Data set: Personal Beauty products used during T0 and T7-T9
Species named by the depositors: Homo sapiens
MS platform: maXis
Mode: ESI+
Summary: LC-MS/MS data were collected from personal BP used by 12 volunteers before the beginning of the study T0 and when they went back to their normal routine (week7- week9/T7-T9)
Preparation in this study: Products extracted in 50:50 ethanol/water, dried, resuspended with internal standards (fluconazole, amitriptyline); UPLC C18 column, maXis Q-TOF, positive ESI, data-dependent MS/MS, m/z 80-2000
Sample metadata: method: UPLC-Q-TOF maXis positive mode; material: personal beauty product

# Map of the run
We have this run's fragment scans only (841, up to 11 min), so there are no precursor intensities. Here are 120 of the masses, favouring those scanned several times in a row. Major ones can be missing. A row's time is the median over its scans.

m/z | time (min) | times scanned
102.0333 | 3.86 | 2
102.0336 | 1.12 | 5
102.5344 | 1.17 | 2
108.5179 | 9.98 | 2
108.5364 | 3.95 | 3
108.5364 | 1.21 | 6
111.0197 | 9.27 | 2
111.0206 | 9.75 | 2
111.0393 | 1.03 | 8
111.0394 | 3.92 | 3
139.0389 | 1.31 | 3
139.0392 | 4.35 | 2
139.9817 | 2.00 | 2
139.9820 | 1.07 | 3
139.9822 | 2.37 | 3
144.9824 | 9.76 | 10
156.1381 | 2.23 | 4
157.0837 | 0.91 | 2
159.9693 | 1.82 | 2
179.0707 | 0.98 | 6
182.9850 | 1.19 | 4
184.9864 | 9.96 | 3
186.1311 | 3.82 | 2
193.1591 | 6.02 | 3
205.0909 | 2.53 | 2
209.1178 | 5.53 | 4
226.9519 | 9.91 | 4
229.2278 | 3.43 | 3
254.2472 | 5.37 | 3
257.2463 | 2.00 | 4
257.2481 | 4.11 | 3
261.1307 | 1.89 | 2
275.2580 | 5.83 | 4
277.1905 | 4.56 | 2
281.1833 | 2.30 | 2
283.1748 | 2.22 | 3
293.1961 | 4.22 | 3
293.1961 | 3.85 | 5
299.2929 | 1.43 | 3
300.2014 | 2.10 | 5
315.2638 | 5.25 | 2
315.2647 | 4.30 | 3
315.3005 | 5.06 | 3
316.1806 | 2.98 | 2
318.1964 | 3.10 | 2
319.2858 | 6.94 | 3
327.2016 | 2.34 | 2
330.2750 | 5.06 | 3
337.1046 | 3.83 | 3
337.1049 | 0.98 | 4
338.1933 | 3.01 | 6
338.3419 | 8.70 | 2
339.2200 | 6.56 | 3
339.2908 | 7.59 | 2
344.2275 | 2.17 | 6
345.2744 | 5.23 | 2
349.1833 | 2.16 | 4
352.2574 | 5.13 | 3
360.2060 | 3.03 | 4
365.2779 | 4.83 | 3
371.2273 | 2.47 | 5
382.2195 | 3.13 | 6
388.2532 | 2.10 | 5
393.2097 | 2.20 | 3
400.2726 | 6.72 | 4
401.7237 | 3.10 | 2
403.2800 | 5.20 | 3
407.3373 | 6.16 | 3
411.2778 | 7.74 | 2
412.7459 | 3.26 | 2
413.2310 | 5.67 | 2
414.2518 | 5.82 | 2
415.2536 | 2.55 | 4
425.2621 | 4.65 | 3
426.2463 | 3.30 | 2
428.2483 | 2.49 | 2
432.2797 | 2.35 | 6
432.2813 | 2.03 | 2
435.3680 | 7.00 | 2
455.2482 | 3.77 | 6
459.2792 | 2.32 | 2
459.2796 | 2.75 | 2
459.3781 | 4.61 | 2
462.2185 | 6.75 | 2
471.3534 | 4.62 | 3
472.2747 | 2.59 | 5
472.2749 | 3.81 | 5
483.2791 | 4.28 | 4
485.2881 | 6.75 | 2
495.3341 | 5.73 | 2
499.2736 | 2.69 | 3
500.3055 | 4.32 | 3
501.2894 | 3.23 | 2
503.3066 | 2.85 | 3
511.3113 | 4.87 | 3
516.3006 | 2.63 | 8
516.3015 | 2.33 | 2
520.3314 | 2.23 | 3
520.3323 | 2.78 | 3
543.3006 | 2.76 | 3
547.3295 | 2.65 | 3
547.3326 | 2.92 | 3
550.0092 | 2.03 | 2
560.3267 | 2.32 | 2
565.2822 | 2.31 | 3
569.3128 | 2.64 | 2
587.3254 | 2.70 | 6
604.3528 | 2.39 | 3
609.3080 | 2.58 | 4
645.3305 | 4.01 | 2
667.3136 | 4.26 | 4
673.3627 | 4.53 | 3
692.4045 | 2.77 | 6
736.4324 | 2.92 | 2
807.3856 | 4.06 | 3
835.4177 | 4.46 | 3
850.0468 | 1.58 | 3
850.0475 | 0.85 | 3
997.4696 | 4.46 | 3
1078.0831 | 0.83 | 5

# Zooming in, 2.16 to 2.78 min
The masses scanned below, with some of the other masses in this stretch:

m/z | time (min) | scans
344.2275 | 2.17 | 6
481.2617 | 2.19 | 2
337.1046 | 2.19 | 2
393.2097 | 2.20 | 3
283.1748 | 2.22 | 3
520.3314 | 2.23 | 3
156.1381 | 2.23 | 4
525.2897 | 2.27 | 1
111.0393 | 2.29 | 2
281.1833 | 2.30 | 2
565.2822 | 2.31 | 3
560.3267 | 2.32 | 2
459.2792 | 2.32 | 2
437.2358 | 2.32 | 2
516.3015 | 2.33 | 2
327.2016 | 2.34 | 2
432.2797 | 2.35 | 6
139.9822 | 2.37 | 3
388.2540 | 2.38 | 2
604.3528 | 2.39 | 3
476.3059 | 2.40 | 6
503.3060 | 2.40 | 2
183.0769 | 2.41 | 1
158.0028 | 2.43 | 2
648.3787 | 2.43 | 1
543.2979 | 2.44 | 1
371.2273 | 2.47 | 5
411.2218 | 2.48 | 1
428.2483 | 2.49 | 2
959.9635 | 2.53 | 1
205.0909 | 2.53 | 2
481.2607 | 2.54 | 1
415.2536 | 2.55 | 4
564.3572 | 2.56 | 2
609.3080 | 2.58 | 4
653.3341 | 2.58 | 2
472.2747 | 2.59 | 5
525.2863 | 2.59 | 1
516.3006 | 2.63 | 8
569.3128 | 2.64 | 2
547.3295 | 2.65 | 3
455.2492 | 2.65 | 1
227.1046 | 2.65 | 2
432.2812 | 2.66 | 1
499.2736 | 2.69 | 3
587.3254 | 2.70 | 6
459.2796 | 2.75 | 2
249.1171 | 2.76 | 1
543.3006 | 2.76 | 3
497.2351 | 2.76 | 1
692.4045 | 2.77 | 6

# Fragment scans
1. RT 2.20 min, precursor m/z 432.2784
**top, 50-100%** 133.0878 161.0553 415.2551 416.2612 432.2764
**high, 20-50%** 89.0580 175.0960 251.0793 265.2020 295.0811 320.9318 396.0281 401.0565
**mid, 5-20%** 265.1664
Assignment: The ion is C18H42NO10+. This scan alone may not settle the call.

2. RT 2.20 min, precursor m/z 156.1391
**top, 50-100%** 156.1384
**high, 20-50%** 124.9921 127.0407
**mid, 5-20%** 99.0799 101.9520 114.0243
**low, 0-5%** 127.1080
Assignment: Tentative composition C9H18NO+. This scan alone may not settle the call.

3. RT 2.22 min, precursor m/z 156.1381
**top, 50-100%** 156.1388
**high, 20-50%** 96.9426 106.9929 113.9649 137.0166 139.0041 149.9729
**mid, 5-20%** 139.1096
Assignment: Tentative composition C9H18NO+.

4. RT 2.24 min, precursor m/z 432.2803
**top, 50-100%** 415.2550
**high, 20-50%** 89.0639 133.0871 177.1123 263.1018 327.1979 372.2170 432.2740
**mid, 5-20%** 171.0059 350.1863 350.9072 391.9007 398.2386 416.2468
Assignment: The ion is C18H42NO10+. This scan alone may not settle the call.

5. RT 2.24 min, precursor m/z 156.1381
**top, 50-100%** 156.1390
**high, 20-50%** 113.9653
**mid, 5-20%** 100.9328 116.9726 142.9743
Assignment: Tentative composition C9H18NO+.

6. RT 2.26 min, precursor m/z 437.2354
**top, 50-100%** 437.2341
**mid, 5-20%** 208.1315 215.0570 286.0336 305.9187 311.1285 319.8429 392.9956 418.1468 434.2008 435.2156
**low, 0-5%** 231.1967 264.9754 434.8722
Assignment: The ion is C18H38NaO10+. This ion alone may not settle the call.

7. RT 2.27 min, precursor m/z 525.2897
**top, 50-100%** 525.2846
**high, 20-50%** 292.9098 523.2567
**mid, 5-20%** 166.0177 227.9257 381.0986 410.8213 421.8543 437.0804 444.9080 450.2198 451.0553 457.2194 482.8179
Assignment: Tentative composition C22H46NaO12+. This ion alone may not settle the call. Much of the strong signal is not assigned to this ion.

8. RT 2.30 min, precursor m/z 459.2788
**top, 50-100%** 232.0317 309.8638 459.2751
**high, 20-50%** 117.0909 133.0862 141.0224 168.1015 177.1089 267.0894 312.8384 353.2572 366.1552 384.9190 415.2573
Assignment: The ion is C20H43O11+. This scan alone may not settle the call. Much of the strong signal is not assigned to this ion.

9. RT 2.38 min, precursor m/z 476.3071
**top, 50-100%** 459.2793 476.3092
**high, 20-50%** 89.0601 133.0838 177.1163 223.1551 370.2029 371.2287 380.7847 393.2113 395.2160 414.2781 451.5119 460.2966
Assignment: [M+NH4]+ of C20H42O11, probably decaethylene glycol, OCCOCCOCCOCCOCCOCCOCCOCCOCCOCCO. Much of the strong signal is not assigned to this ion.

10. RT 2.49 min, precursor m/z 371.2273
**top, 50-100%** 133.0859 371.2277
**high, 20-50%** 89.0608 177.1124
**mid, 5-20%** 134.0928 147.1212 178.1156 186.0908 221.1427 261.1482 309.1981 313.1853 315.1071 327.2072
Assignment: The ion is C16H35O9+.
Peaks: m/z 89.0608 C4H9O2+ | m/z 133.0859 C6H13O3+ | m/z 177.1124 C8H17O4+ | m/z 313.1853 C13H29O8+ (loss of C3H6O) | m/z 371.2277 precursor

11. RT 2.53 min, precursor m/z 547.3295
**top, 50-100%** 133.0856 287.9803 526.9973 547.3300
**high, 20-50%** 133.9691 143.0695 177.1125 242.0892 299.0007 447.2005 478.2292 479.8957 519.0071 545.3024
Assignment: Tentative composition C24H51O13+. This scan alone may not settle the call. Much of the strong signal is not assigned to this ion.

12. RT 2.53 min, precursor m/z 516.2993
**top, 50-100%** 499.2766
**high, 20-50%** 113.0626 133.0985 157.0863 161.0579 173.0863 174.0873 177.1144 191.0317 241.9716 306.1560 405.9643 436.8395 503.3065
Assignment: Tentative composition C22H46NO12+. This scan alone may not settle the call.

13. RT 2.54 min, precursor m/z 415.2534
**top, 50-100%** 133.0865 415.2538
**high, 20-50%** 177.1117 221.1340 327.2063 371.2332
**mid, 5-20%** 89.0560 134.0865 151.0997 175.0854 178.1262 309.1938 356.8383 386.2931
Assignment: [M+H]+ of C18H38O10, probably Nonaethylene glycol, OCCOCCOCCOCCOCCOCCOCCOCCOCCO.

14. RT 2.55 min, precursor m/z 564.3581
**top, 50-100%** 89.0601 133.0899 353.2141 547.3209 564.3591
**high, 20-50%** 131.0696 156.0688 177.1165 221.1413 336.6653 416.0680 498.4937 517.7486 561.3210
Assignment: Tentative composition C24H54NO13+.

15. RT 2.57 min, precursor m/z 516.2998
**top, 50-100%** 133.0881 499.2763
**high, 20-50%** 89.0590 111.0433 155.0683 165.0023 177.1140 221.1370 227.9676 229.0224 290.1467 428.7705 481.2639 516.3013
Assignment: Tentative composition C22H46NO12+. This scan alone may not settle the call.
Peaks: m/z 89.0590 C4H9O2+ | m/z 111.0433 C6H7O2+ | m/z 165.0023 C4H5O7+ | m/z 221.1370 C10H21O5+ | m/z 481.2639 C22H41O11+ (loss of H2O + NH3) | m/z 499.2763 C22H43O12+ (loss of NH3) | m/z 516.3013 precursor

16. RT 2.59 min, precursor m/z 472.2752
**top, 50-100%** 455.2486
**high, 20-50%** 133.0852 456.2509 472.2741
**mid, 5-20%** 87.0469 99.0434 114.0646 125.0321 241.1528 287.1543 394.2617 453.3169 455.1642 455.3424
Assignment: Tentative composition C24H42NO6S+. This spectrum alone may not be enough to confirm it.
Peaks: m/z 99.0434 C5H7O2+ | m/z 455.2486 C24H39O6S+ (loss of NH3) | m/z 472.2741 precursor

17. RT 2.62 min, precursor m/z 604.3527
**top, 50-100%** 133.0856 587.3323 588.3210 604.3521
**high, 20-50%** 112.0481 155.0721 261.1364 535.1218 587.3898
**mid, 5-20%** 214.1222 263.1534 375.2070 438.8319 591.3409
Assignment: No annotation.

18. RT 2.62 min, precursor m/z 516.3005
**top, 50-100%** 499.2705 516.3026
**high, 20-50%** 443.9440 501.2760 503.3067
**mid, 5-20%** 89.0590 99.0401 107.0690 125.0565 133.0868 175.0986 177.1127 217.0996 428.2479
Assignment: Likely formula C22H42O12 ([M+NH4]+, ion C22H46NO12+). This scan alone may not settle the call.
Chance of each structure for C22H42O12 [M+NH4]+: OCCOCCOCCOCCOC1COC2C(OCCOCCOCCOCCO)COC12 33% | O=C(CCCCC(=O)OCCOCCOCCOCCO)OCCOCCOCCOCCO 5% | not listed 62%
Peaks: m/z 89.0590 C4H9O2+ | m/z 107.0690 C4H11O3+ | m/z 133.0868 C6H13O3+ | m/z 177.1127 C8H17O4+ | m/z 217.0996 C17H13+ | m/z 428.2479 C18H38NO10+ (loss of C4H8O2) | m/z 499.2705 C22H43O12+ (loss of NH3) | m/z 516.3026 precursor

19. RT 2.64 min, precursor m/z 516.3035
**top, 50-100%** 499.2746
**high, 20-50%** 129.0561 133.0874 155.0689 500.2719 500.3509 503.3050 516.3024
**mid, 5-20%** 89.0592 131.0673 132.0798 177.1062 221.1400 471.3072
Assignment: Tentative composition C22H46NO12+. This scan alone may not settle the call.
Peaks: m/z 89.0592 C4H9O2+ | m/z 155.0689 C8H11O3+ | m/z 221.1400 C10H21O5+ | m/z 499.2746 C22H43O12+ (loss of NH3) | m/z 500.2719 C21H42NO12+ (loss of CH4) | m/z 516.3024 precursor

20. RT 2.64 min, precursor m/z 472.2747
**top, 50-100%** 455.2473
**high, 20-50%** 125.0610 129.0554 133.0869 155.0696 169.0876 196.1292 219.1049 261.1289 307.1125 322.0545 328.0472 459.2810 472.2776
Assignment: Mass differences fit NH3 to 455.2473. Small ions: 125.0610 C7H9O2+.

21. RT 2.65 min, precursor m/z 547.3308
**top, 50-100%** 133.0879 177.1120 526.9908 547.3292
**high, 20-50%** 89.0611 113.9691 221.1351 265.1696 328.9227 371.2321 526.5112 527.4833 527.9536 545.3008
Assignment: Tentative composition C24H51O13+. This scan alone may not settle the call. Much of the strong signal is not assigned to this ion.

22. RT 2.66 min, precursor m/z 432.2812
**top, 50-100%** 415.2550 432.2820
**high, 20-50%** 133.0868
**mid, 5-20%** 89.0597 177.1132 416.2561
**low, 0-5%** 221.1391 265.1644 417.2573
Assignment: [M+NH4]+ of C18H38O10, probably Nonaethylene glycol, OCCOCCOCCOCCOCCOCCOCCOCCOCCO. Class: Organooxygen compounds.
Chance of each structure for C18H38O10 [M+NH4]+: Nonaethylene glycol, OCCOCCOCCOCCOCCOCCOCCOCCOCCO 87% | not listed 13%
Peaks: m/z 89.0597 C4H9O2+ | m/z 133.0868 C6H13O3+ | m/z 177.1132 C8H17O4+ | m/z 415.2550 C18H39O10+ (loss of NH3) | m/z 432.2820 precursor

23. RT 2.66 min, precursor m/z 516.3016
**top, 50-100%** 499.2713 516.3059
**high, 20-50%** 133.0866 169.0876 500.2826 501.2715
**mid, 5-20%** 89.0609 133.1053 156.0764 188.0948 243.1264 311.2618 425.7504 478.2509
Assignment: Tentative composition C22H46NO12+. This scan alone may not settle the call.
Peaks: m/z 89.0609 C4H9O2+ | m/z 133.0866 C6H13O3+ | m/z 499.2713 C22H43O12+ (loss of NH3) | m/z 516.3059 precursor

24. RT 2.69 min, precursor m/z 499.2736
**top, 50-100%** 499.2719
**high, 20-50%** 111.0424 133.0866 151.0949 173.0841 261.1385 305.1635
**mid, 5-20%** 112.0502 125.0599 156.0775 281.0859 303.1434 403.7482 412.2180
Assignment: Appears at about the same time as scan 18, and together they fit one molecule, C22H42O12, as [M+NH4]+ there and [M+H]+ here. The ion is then C22H43O12+.

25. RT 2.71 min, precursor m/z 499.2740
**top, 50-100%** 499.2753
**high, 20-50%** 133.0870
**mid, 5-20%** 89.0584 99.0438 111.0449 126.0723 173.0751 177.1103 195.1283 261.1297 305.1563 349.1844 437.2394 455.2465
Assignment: Appears at about the same time as scan 18, and the two masses fit one molecule, C22H42O12, as [M+NH4]+ there and [M+H]+ here. So this ion is probably C22H43O12+.

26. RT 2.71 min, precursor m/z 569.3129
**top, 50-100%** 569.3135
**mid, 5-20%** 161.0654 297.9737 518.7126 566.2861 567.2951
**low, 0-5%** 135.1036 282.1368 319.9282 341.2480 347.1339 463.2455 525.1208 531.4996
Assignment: Tentative composition C24H50NaO13+. This ion alone may not settle the call.

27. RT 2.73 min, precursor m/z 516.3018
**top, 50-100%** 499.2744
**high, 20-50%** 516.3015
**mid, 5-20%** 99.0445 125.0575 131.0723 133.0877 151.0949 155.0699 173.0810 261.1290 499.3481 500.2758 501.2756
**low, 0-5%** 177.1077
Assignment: Likely formula C22H42O12 ([M+NH4]+, ion C22H46NO12+).
Chance of each structure for C22H42O12 [M+NH4]+: OCCOCCOCCOCCOC1COC2C(OCCOCCOCCOCCO)COC12 46% | O=C(CCCCC(=O)OCCOCCOCCOCCO)OCCOCCOCCOCCO 7% | not listed 47%
Peaks: m/z 99.0445 C5H7O2+ | m/z 151.0949 C6H15O4+ | m/z 155.0699 C8H11O3+ | m/z 173.0810 C8H13O4+ | m/z 261.1290 C19H17O+ | m/z 499.2744 C22H43O12+ (loss of NH3) | m/z 516.3015 precursor

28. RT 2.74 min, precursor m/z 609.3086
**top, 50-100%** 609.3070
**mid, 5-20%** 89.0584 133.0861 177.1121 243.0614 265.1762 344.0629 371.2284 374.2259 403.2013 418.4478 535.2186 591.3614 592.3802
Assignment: Small ions: 89.0584 C4H9O2+. Commonly read as 89.0584 (polyethylene glycol unit), though other structures fit.

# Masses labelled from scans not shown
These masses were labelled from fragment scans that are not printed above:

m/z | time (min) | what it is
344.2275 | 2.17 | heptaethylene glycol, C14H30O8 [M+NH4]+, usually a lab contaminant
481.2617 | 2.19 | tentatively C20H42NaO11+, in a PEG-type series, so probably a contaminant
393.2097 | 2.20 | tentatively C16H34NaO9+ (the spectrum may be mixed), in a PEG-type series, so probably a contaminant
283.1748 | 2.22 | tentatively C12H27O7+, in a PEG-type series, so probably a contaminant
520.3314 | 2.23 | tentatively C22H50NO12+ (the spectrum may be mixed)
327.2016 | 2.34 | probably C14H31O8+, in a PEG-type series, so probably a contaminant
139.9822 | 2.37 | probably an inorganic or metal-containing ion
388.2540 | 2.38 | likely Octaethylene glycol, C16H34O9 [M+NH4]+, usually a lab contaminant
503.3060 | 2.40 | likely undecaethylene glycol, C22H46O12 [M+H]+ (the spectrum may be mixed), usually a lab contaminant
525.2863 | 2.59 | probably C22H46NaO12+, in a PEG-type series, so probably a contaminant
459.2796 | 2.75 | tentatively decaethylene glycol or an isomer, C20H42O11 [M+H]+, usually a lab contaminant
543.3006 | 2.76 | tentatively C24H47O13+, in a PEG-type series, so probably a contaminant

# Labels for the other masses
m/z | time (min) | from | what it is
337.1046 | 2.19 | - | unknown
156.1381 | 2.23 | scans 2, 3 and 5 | tentatively C9H18NO+
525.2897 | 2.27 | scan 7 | tentatively C22H46NaO12+ (the spectrum may be mixed), in a PEG-type series, so probably a contaminant
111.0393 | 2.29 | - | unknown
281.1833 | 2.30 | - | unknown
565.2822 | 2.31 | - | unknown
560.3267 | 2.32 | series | likely a PEG-type polymer or detergent, in a series 44.026 Da apart in neutral mass
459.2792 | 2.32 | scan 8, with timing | probably [M+H]+ of the molecule that gives 476.3059 (likely decaethylene glycol), usually a lab contaminant
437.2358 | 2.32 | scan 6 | probably C18H38NaO10+, in a PEG-type series, so probably a contaminant
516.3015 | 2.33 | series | likely a PEG-type polymer or detergent, in a series 44.026 Da apart in neutral mass
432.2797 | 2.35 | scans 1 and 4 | probably C18H42NO10+
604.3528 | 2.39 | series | likely a PEG-type polymer or detergent, in a series 44.026 Da apart in neutral mass
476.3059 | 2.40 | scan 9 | likely decaethylene glycol, C20H42O11 [M+NH4]+ (the spectrum may be mixed), usually a lab contaminant
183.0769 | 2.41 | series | likely a PEG-type polymer or detergent, in a series 44.026 Da apart in neutral mass
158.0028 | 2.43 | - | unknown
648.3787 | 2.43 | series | likely a PEG-type polymer or detergent, in a series 44.026 Da apart in neutral mass
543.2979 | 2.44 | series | likely a PEG-type polymer or detergent, in a series 44.026 Da apart in neutral mass
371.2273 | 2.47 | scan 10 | C16H35O9+, in a PEG-type series, so probably a contaminant
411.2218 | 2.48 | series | likely a PEG-type polymer or detergent, in a series 44.026 Da apart in neutral mass
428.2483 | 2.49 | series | likely a PEG-type polymer or detergent, in a series 44.026 Da apart in neutral mass
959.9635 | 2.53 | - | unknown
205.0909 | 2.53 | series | likely a PEG-type polymer or detergent, in a series 44.026 Da apart in neutral mass
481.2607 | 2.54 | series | likely a PEG-type polymer or detergent, in a series 44.026 Da apart in neutral mass
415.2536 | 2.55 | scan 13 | likely Nonaethylene glycol, C18H38O10 [M+H]+, usually a lab contaminant
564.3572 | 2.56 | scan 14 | tentatively C24H54NO13+
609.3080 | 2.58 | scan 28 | unknown
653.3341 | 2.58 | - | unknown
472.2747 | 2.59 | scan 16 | tentatively C24H42NO6S+, in a PEG-type series, so probably a contaminant
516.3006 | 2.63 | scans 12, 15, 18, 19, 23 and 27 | probably C22H42O12 [M+NH4]+, in a PEG-type series, so probably a contaminant
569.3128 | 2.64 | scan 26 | tentatively C24H50NaO13+, in a PEG-type series, so probably a contaminant
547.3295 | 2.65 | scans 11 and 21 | tentatively C24H51O13+ (the spectrum may be mixed), in a PEG-type series, so probably a contaminant
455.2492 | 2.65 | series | likely a PEG-type polymer or detergent, in a series 44.026 Da apart in neutral mass
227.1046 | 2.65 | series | likely a PEG-type polymer or detergent, in a series 44.026 Da apart in neutral mass
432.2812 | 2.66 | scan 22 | likely Nonaethylene glycol, C18H38O10 [M+NH4]+, usually a lab contaminant
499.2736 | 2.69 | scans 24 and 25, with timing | probably [M+H]+ of the molecule that gives 516.3006 (C22H42O12), in a PEG-type series, so probably a contaminant
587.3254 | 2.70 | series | likely a PEG-type polymer or detergent, in a series 44.026 Da apart in neutral mass
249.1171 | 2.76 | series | likely a PEG-type polymer or detergent, in a series 44.026 Da apart in neutral mass
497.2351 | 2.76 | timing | probably [M+K]+ of the molecule that gives 459.2796 (tentatively decaethylene glycol or an isomer), usually a lab contaminant
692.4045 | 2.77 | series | likely a PEG-type polymer or detergent, in a series 44.026 Da apart in neutral mass

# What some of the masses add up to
- At 2.40 min, 2 masses probably come from one molecule, likely decaethylene glycol (C20H42O11), usually a lab contaminant: 476.3059 [M+NH4]+ and 459.2792 [M+H]+.
- At 2.63 min, 2 masses probably come from one molecule, C22H42O12, in a PEG-type series, so probably a contaminant: 516.3006 [M+NH4]+ and 499.2736 [M+H]+.
- At 2.75 min, 2 masses probably come from one molecule, tentatively decaethylene glycol or an isomer (C20H42O11), usually a lab contaminant: 459.2796 [M+H]+ and 497.2351 [M+K]+.